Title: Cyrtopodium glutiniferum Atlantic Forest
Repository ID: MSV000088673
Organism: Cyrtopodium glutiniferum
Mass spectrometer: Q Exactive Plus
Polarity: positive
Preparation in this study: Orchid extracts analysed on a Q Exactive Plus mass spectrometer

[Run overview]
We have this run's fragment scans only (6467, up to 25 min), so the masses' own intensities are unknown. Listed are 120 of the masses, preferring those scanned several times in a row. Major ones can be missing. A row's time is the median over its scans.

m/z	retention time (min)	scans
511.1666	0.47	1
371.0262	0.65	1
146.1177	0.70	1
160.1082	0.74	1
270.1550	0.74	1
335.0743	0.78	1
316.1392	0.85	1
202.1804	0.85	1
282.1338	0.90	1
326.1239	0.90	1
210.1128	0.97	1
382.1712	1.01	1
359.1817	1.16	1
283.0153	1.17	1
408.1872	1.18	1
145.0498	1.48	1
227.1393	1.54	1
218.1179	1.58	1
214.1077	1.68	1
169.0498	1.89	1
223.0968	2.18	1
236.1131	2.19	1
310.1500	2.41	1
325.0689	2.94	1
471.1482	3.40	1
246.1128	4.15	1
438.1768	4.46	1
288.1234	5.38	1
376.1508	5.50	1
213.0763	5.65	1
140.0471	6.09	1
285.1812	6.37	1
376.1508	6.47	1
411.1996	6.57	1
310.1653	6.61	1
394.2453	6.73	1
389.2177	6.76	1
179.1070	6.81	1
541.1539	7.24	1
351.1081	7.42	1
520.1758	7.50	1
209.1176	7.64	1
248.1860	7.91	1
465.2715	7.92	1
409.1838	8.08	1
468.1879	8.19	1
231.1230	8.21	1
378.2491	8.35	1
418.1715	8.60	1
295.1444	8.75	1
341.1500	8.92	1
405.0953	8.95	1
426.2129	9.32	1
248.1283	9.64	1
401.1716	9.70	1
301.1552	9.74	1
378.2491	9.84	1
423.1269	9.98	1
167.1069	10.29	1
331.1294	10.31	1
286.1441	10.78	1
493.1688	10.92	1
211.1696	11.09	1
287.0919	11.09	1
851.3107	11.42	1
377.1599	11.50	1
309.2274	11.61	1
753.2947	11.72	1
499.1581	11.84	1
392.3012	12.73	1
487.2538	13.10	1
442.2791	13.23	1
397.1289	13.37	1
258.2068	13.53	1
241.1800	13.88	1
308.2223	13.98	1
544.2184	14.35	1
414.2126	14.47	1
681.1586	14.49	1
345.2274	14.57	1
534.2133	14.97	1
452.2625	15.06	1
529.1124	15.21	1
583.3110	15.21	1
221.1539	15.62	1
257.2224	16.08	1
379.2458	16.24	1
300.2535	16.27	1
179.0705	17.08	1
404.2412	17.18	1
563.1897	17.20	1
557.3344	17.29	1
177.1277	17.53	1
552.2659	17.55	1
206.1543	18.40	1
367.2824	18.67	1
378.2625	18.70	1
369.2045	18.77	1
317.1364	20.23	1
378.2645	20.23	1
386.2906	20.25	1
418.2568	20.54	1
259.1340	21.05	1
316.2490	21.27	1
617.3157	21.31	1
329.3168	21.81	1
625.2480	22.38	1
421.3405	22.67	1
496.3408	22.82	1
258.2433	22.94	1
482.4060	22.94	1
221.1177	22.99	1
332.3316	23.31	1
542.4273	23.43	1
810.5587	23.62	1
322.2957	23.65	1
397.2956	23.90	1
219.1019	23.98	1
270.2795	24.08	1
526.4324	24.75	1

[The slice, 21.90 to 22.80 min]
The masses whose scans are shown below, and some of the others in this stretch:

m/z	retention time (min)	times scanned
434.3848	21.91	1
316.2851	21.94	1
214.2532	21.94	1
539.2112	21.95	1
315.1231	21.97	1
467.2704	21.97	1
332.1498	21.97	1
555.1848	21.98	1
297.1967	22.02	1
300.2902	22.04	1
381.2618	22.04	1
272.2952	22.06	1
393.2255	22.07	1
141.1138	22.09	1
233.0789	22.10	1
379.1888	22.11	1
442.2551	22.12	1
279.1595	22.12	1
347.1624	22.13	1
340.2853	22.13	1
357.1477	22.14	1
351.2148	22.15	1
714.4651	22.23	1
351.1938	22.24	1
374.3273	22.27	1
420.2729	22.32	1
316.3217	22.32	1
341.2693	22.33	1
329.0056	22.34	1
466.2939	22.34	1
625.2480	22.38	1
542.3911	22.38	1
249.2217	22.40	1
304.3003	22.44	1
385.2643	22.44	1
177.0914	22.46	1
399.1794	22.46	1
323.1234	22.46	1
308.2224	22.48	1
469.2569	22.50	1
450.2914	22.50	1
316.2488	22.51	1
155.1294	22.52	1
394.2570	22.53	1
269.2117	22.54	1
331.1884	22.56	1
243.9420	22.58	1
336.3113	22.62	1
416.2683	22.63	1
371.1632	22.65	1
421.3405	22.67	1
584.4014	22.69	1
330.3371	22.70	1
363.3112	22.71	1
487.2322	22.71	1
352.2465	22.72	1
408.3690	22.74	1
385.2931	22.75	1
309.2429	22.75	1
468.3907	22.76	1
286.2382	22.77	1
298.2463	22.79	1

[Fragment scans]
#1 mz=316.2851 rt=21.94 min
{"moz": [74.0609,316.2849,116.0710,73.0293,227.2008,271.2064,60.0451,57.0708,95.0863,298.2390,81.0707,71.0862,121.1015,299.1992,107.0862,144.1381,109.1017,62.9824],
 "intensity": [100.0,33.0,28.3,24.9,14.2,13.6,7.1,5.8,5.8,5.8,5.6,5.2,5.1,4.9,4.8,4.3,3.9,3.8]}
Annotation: The ion is C18H38NO3+. (p = 0.98).
Ranked candidates for C18H37NO3 [M+H]+:
7% CCCCCCCCCCCCCCNC(C(=O)O)C(C)O
4% CCCCCCCCCCCCCCCNC(CO)C(=O)O
89% none of these
Peaks:
316.2849 precursor
227.2008 C14H27O2+ loss of C4H11NO
144.1381 C8H18NO+
121.1015 C9H13+
116.0710 C5H10NO2+
107.0862 C8H11+
95.0863 C7H11+
81.0707 C6H9+
74.0609 C3H8NO+
73.0293 C3H5O2+
71.0862 C5H11+
60.0451 C2H6NO+
57.0708 C4H9+

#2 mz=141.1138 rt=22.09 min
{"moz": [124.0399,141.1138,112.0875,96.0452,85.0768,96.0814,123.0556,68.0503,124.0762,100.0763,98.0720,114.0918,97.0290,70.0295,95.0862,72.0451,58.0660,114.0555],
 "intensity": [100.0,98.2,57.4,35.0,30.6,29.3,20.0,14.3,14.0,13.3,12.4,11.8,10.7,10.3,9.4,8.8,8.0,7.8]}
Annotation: Ion C6H13N4+, likely [M+H]+ of C6H12N4; structure open.

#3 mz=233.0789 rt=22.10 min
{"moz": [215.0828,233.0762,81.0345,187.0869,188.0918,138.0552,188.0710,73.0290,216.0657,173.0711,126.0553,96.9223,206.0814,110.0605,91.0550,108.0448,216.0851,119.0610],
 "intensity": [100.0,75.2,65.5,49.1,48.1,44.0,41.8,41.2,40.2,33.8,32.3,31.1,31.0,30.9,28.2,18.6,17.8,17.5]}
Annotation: Small ions: 138.0552 C7H8NO2+, 126.0553 C6H8NO2+, 110.0605 C6H8NO+, 108.0448 C6H6NO+, 91.0550 C7H7+, 73.0290 C3H5O2+. Commonly read as 91.0550 (benzyl or tropylium), though other structures fit. Formula: undetermined. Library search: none.

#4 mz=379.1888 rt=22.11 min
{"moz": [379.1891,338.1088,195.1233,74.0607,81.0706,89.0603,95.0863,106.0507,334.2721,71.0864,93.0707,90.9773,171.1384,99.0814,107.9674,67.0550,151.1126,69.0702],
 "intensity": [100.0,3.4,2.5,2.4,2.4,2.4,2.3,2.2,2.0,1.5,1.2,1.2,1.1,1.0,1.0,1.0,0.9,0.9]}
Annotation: Small ions: 171.1384 C10H19O2+, 151.1126 C10H15O+, 106.0507 C3H8NO3+, 95.0863 C7H11+, 93.0707 C7H9+, 89.0603 C4H9O2+, 81.0706 C6H9+, 74.0607 C3H8NO+, 69.0702 C5H9+, 67.0550 C5H7+. Commonly read as 89.0603 (polyethylene glycol unit), though other structures fit. Formula: undetermined. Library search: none.

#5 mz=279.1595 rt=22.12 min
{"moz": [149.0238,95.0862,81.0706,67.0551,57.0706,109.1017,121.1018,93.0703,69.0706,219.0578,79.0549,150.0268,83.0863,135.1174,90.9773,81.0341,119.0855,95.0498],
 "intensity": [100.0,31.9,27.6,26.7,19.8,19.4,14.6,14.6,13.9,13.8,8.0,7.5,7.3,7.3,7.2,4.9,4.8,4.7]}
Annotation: Ion C16H23O4+, likely [M+H]+ of C16H22O4; structure open. (p = 0.97).
Peaks:
149.0238 C8H5O3+
135.1174 C10H15+
121.1018 C9H13+
119.0855 C9H11+
109.1017 C8H13+
95.0862 C7H11+
95.0498 C6H7O+
93.0703 C7H9+
83.0863 C6H11+
81.0706 C6H9+
81.0341 C5H5O+
79.0549 C6H7+
69.0706 C5H9+
67.0551 C5H7+
57.0706 C4H9+

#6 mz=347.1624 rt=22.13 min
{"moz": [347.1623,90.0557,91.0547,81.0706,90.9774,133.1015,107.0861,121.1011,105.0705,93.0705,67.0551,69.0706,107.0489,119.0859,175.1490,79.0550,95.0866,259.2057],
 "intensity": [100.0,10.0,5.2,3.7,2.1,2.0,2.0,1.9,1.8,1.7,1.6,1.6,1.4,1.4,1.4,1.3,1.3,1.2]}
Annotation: Small ions: 133.1015 C10H13+, 119.0859 C9H11+, 107.0861 C8H11+, 105.0705 C8H9+, 93.0705 C7H9+, 91.0547 C7H7+, 90.0557 C3H8NO2+, 81.0706 C6H9+, 79.0550 C6H7+, 69.0706 C5H9+. Commonly read as 91.0547 (benzyl or tropylium), though other structures fit. Formula: undetermined. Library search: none.

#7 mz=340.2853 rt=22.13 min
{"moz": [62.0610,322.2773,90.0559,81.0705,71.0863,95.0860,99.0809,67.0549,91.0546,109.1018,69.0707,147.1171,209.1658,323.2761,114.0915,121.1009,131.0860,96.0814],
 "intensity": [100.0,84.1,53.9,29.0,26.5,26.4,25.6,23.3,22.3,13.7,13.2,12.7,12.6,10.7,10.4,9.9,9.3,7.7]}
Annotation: Small ions: 131.0860 C10H11+, 114.0915 C6H12NO+, 109.1018 C8H13+, 99.0809 C6H11O+, 96.0814 C6H10N+, 95.0860 C7H11+, 91.0546 C7H7+, 90.0559 C3H8NO2+, 81.0705 C6H9+, 71.0863 C5H11+, 69.0707 C5H9+, 67.0549 C5H7+. Commonly read as 91.0546 (benzyl or tropylium), though other structures fit. Formula: undetermined. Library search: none.

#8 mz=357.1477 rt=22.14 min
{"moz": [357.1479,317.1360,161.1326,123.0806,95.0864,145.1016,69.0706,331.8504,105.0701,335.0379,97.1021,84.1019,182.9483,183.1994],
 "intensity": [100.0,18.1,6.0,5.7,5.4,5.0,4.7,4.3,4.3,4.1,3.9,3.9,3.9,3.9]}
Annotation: Small ions: 145.1016 C11H13+, 123.0806 C8H11O+, 105.0701 C8H9+, 97.1021 C7H13+, 95.0864 C7H11+, 69.0706 C5H9+. Formula: undetermined. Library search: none.

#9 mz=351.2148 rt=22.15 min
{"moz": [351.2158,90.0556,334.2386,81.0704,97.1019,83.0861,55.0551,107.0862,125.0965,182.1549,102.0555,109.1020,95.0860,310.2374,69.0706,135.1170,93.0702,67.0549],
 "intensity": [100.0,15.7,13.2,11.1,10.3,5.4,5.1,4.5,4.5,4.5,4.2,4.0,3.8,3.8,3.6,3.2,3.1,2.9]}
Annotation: Small ions: 135.1170 C10H15+, 125.0965 C8H13O+, 109.1020 C8H13+, 107.0862 C8H11+, 102.0555 C4H8NO2+, 97.1019 C7H13+, 95.0860 C7H11+, 93.0702 C7H9+, 90.0556 C3H8NO2+, 83.0861 C6H11+, 81.0704 C6H9+, 69.0706 C5H9+, 67.0549 C5H7+. Formula: undetermined. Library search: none.

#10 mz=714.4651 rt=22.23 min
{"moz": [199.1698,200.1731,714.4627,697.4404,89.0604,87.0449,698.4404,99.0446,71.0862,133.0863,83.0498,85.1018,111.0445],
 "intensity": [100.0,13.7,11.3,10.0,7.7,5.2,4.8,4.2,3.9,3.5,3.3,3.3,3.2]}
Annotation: Ion C34H68NO14+, likely [M+NH4]+ of C34H64O14; structure open. (p = 0.93).
Peaks:
714.4627 precursor
697.4404 C34H65O14+ loss of NH3
199.1698 C12H23O2+
99.0446 C5H7O2+
89.0604 C4H9O2+
87.0449 C4H7O2+

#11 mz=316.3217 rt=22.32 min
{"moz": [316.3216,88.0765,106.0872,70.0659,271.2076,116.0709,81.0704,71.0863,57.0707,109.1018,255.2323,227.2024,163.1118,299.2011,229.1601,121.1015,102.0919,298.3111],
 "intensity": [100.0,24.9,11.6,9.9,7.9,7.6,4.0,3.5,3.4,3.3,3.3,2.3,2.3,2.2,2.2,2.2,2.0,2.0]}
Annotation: The ion is C19H42NO2+. (p = 1.00).
Peaks:
316.3216 precursor
298.3111 C19H40NO+ loss of H2O
121.1015 C9H13+
109.1018 C8H13+
81.0704 C6H9+
71.0863 C5H11+
57.0707 C4H9+

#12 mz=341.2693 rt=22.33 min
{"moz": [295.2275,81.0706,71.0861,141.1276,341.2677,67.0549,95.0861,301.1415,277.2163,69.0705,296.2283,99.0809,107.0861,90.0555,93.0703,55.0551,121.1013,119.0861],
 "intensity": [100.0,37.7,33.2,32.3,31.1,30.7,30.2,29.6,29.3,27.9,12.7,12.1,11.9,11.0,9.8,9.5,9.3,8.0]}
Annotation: Ion C20H37O4+, likely [M+H]+ of C20H36O4; structure open. (p = 0.91).
Peaks:
341.2677 precursor
295.2275 C18H31O3+ loss of C2H6O
141.1276 C9H17O+
121.1013 C9H13+
119.0861 C9H11+
107.0861 C8H11+
99.0809 C6H11O+
95.0861 C7H11+
93.0703 C7H9+
81.0706 C6H9+
71.0861 C5H11+
69.0705 C5H9+
67.0549 C5H7+
55.0551 C4H7+

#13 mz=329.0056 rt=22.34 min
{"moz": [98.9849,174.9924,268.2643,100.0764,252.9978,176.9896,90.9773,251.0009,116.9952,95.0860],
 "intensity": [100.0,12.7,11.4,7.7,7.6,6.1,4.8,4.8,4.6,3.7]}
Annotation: Ion formula probably C9H19Cl3O4P+. The selected precursor is its M+2 isotope peak.

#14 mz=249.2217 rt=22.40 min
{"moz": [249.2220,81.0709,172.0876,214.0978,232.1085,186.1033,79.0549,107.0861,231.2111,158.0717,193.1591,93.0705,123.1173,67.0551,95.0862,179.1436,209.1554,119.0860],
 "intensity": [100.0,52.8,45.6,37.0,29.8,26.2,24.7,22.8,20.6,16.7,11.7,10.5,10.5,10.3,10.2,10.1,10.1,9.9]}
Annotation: The ion is C17H29O+. (p = 1.00).
Peaks:
249.2220 precursor
231.2111 C17H27+ loss of H2O
193.1591 C13H21O+ loss of C4H8
179.1436 C12H19O+ loss of C5H10
123.1173 C9H15+
119.0860 C9H11+
107.0861 C8H11+
95.0862 C7H11+
93.0705 C7H9+
81.0709 C6H9+
79.0549 C6H7+
67.0551 C5H7+

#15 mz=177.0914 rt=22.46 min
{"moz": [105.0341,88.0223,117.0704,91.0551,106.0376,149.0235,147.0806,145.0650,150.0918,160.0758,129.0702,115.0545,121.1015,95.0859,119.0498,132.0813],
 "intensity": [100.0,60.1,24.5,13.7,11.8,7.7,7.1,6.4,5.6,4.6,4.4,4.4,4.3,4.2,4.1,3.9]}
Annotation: The ion is C11H13O2+. (p = 0.93).
Peaks:
147.0806 C10H11O+ loss of CH2O
145.0650 C10H9O+ loss of CH4O
129.0702 C10H9+ loss of CH4O2
121.1015 C9H13+ loss of C2O2
119.0498 C8H7O+ loss of C3H6O
117.0704 C9H9+ loss of C2H4O2
115.0545 C9H7+ loss of C2H6O2
105.0341 C7H5O+ loss of C4H8O
95.0859 C7H11+ loss of C4H2O2
91.0551 C7H7+ loss of C4H6O2

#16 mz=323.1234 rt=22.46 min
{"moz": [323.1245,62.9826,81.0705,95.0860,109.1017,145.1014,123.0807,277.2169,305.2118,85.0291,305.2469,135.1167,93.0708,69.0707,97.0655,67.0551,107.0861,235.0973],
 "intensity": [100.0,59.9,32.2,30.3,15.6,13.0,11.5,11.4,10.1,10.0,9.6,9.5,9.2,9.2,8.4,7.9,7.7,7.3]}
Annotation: Small ions: 145.1014 C11H13+, 123.0807 C8H11O+, 109.1017 C8H13+, 107.0861 C8H11+, 97.0655 C6H9O+, 95.0860 C7H11+, 93.0708 C7H9+, 85.0291 C4H5O2+, 81.0705 C6H9+. Formula: undetermined. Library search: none.

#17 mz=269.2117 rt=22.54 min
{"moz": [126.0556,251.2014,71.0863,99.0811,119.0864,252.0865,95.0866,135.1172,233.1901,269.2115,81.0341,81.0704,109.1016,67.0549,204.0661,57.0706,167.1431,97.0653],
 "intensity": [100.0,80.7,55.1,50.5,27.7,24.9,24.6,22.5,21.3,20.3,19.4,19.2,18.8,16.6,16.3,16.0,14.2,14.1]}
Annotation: The ion is C16H29O3+. (p = 0.98).
Peaks:
269.2115 precursor
251.2014 C16H27O2+ loss of H2O
167.1431 C11H19O+
135.1172 C10H15+
119.0864 C9H11+
109.1016 C8H13+
99.0811 C6H11O+
97.0653 C6H9O+
95.0866 C7H11+
81.0704 C6H9+
81.0341 C5H5O+
71.0863 C5H11+
67.0549 C5H7+
57.0706 C4H9+

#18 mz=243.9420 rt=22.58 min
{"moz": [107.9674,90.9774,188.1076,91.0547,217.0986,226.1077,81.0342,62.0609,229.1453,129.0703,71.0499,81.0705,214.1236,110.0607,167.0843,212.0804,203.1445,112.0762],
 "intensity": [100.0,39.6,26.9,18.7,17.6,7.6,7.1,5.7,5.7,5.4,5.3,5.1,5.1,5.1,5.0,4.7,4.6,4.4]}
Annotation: Formula: undetermined. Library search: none.

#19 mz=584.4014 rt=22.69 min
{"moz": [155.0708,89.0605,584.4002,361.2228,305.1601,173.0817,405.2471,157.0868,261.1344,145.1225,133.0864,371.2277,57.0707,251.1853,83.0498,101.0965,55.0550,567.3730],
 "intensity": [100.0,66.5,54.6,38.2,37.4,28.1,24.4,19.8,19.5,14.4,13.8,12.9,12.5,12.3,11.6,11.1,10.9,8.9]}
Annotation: Ion C28H58NO11+, likely [M+NH4]+ of C28H54O11; structure open. (p = 0.97).
Ranked candidates for C28H54O11 [M+NH4]+:
17% CCCCOCCOCCOCCOCCOC(=O)CCCCC(=O)OCCOCCOCCOCCCC (in silico)
83% none of these
Peaks:
584.4002 precursor
305.1601 C14H25O7+
261.1344 C12H21O6+
173.0817 C8H13O4+
157.0868 C8H13O3+
155.0708 C8H11O3+
145.1225 C8H17O2+
133.0864 C6H13O3+
101.0965 C6H13O+
89.0605 C4H9O2+
83.0498 C5H7O+
57.0707 C4H9+
55.0550 C4H7+

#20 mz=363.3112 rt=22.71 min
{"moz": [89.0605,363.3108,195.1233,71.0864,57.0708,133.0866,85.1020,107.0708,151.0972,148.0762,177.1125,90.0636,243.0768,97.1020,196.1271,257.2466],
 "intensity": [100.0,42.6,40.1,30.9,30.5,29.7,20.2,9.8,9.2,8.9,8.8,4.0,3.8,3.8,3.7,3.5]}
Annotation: Putatively 3,6,9,12-Tetraoxatetracosan-1-ol (C20H42O5, [M+H]+): CCCCCCCCCCCCOCCOCCOCCOCCO The spectrum does not place double bonds or branches.
Peaks:
363.3108 precursor
195.1233 C8H19O5+
151.0972 C6H15O4+
107.0708 C4H11O3+
97.1020 C7H13+
85.1020 C6H13+
71.0864 C5H11+
57.0708 C4H9+

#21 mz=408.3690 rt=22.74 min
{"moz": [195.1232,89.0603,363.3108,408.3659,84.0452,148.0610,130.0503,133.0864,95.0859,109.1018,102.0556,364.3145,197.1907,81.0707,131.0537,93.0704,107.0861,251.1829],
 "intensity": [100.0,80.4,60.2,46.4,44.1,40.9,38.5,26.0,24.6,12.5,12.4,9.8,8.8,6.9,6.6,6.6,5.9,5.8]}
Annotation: Ion formula probably C22H50NO5+. Another ion of the same compound would help confirm this. (p = 0.84).
Peaks:
408.3659 precursor
197.1907 C13H25O+
195.1232 C8H19O5+
109.1018 C8H13+
107.0861 C8H11+
102.0556 C4H8NO2+
95.0859 C7H11+
93.0704 C7H9+
84.0452 C4H6NO+
81.0707 C6H9+

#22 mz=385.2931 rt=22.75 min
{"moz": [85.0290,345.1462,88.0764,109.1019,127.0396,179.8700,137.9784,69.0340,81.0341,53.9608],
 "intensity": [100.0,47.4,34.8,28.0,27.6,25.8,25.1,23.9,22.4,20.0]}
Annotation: Appears at about the same time as scan 20, and the two masses fit one molecule, C20H42O5, as [M+H]+ there and [M+Na]+ here. From this scan alone: Small ions: 127.0396 C6H7O3+, 109.1019 C8H13+, 88.0764 C4H10NO+, 85.0290 C4H5O2+, 81.0341 C5H5O+, 69.0340 C4H5O+. Formula: undetermined. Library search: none.

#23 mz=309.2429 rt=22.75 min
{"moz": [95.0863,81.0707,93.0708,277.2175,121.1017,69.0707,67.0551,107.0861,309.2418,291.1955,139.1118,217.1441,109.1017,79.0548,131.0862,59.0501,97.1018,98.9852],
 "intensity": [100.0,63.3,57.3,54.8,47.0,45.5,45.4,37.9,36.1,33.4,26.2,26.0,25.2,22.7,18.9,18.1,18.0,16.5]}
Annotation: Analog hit: FA 18:2 | [M+H]+ | delta +27.9949 | +CO. Likely C19H32O3, observed as [M+H]+. The link is tentative.
Peaks:
309.2418 precursor
139.1118 C9H15O+
131.0862 C10H11+
121.1017 C9H13+
109.1017 C8H13+
107.0861 C8H11+
97.1018 C7H13+
95.0863 C7H11+
93.0708 C7H9+
81.0707 C6H9+
79.0548 C6H7+
69.0707 C5H9+
67.0551 C5H7+
59.0501 C3H7O+

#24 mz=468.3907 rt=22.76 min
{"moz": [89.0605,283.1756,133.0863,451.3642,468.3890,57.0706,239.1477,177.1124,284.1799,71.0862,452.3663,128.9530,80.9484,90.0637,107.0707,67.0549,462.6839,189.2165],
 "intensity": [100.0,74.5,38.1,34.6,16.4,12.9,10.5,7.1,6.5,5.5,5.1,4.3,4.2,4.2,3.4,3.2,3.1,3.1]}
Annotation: [M+NH4]+ of C24H50O7; a weak lead is Hexaethylene glycol monododecyl ether, CCCCCCCCCCCCOCCOCCOCCOCCOCCOCCO or something close to it. (p = 0.52). Class: Organooxygen compounds.
Ranked candidates for C24H50O7 [M+NH4]+:
37% Hexaethylene glycol monododecyl ether, CCCCCCCCCCCCOCCOCCOCCOCCOCCOCCO
63% none of these
Peaks:
468.3890 precursor
451.3642 C24H51O7+ loss of NH3
283.1756 C12H27O7+
71.0862 C5H11+
57.0706 C4H9+

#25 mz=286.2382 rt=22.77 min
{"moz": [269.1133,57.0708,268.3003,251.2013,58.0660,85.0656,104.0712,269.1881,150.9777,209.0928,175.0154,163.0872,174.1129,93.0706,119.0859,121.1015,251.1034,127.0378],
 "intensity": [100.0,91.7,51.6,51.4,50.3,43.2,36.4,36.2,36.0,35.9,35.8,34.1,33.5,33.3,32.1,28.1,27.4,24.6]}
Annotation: Ion formula probably C16H32NO3+. (p = 0.87).
Peaks:
251.2013 C16H27O2+ loss of H2O + NH3
174.1129 C8H16NO3+
121.1015 C9H13+
119.0859 C9H11+
104.0712 C4H10NO2+
93.0706 C7H9+
85.0656 C5H9O+
58.0660 C3H8N+
57.0708 C4H9+

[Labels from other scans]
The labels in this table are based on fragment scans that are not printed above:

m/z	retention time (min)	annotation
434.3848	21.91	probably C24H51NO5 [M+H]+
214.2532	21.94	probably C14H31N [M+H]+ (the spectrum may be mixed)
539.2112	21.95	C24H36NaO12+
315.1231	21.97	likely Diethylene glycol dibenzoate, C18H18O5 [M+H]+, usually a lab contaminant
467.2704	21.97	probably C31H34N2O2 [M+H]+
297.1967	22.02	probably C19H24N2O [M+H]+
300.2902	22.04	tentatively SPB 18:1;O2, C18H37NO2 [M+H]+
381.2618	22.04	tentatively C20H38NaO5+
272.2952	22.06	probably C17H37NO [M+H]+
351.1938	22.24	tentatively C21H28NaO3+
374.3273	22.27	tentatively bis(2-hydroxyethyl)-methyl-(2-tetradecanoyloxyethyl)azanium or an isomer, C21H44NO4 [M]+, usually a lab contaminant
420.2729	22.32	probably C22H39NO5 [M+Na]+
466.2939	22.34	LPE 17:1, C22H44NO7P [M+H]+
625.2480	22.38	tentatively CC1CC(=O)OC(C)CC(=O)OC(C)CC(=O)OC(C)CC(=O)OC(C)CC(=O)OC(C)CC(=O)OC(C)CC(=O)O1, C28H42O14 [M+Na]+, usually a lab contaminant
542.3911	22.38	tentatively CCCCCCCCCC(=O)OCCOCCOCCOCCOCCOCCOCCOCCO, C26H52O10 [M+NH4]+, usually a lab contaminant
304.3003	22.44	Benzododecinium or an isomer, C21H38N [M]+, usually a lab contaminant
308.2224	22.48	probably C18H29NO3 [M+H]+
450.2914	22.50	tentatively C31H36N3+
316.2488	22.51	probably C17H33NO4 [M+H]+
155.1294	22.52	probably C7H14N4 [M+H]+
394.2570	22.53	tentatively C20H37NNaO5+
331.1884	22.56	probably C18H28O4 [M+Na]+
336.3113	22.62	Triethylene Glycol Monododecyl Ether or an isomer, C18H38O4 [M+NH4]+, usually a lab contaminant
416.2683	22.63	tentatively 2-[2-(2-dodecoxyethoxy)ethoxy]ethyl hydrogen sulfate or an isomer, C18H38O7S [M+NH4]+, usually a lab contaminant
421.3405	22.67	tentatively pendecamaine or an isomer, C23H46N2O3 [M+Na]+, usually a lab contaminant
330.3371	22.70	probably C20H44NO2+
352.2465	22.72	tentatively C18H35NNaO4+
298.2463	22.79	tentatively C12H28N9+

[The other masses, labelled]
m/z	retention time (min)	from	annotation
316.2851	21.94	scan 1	C18H38NO3+
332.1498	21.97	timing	probably [M+NH4]+ of the molecule that gives 315.1231 (likely Diethylene glycol dibenzoate), usually a lab contaminant
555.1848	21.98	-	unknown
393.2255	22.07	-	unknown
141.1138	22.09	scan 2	probably C6H12N4 [M+H]+
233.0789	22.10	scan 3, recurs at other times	unknown (perhaps background, or a peak's tail)
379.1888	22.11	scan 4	unknown
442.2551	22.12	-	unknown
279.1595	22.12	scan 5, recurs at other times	probably C16H22O4 [M+H]+ (perhaps background, or a peak's tail)
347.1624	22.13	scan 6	unknown
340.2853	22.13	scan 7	unknown
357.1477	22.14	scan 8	unknown
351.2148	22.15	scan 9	unknown
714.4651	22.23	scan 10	probably C34H64O14 [M+NH4]+
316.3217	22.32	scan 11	C19H42NO2+
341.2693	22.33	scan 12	probably C20H36O4 [M+H]+
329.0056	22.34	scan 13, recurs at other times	perhaps an isotope peak of C9H19Cl3O4P+ (perhaps background, or a peak's tail)
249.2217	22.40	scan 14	C17H29O+
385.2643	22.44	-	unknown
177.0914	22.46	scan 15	C11H13O2+
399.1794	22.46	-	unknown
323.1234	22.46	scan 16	unknown
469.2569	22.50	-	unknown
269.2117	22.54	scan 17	C16H29O3+
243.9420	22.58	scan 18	unknown
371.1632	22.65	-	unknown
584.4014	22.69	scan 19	probably C28H54O11 [M+NH4]+
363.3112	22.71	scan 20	putatively 3,6,9,12-Tetraoxatetracosan-1-ol or an isomer, C20H42O5 [M+H]+, usually a lab contaminant
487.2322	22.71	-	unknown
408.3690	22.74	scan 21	tentatively C22H50NO5+
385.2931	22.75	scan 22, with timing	probably [M+Na]+ of the molecule that gives 363.3112 (putatively 3,6,9,12-Tetraoxatetracosan-1-ol or an isomer), usually a lab contaminant
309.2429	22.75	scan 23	probably C19H32O3 [M+H]+
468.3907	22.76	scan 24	tentatively Hexaethylene glycol monododecyl ether or an isomer, C24H50O7 [M+NH4]+, usually a lab contaminant
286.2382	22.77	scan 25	tentatively C16H32NO3+

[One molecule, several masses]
- At 21.97 min, 2 masses probably come from one molecule, likely Diethylene glycol dibenzoate (C18H18O5), usually a lab contaminant: 315.1231 [M+H]+ and 332.1498 [M+NH4]+.
- At 22.71 min, 2 masses probably come from one molecule, putatively 3,6,9,12-Tetraoxatetracosan-1-ol or an isomer (C20H42O5), usually a lab contaminant: 363.3112 [M+H]+ and 385.2931 [M+Na]+.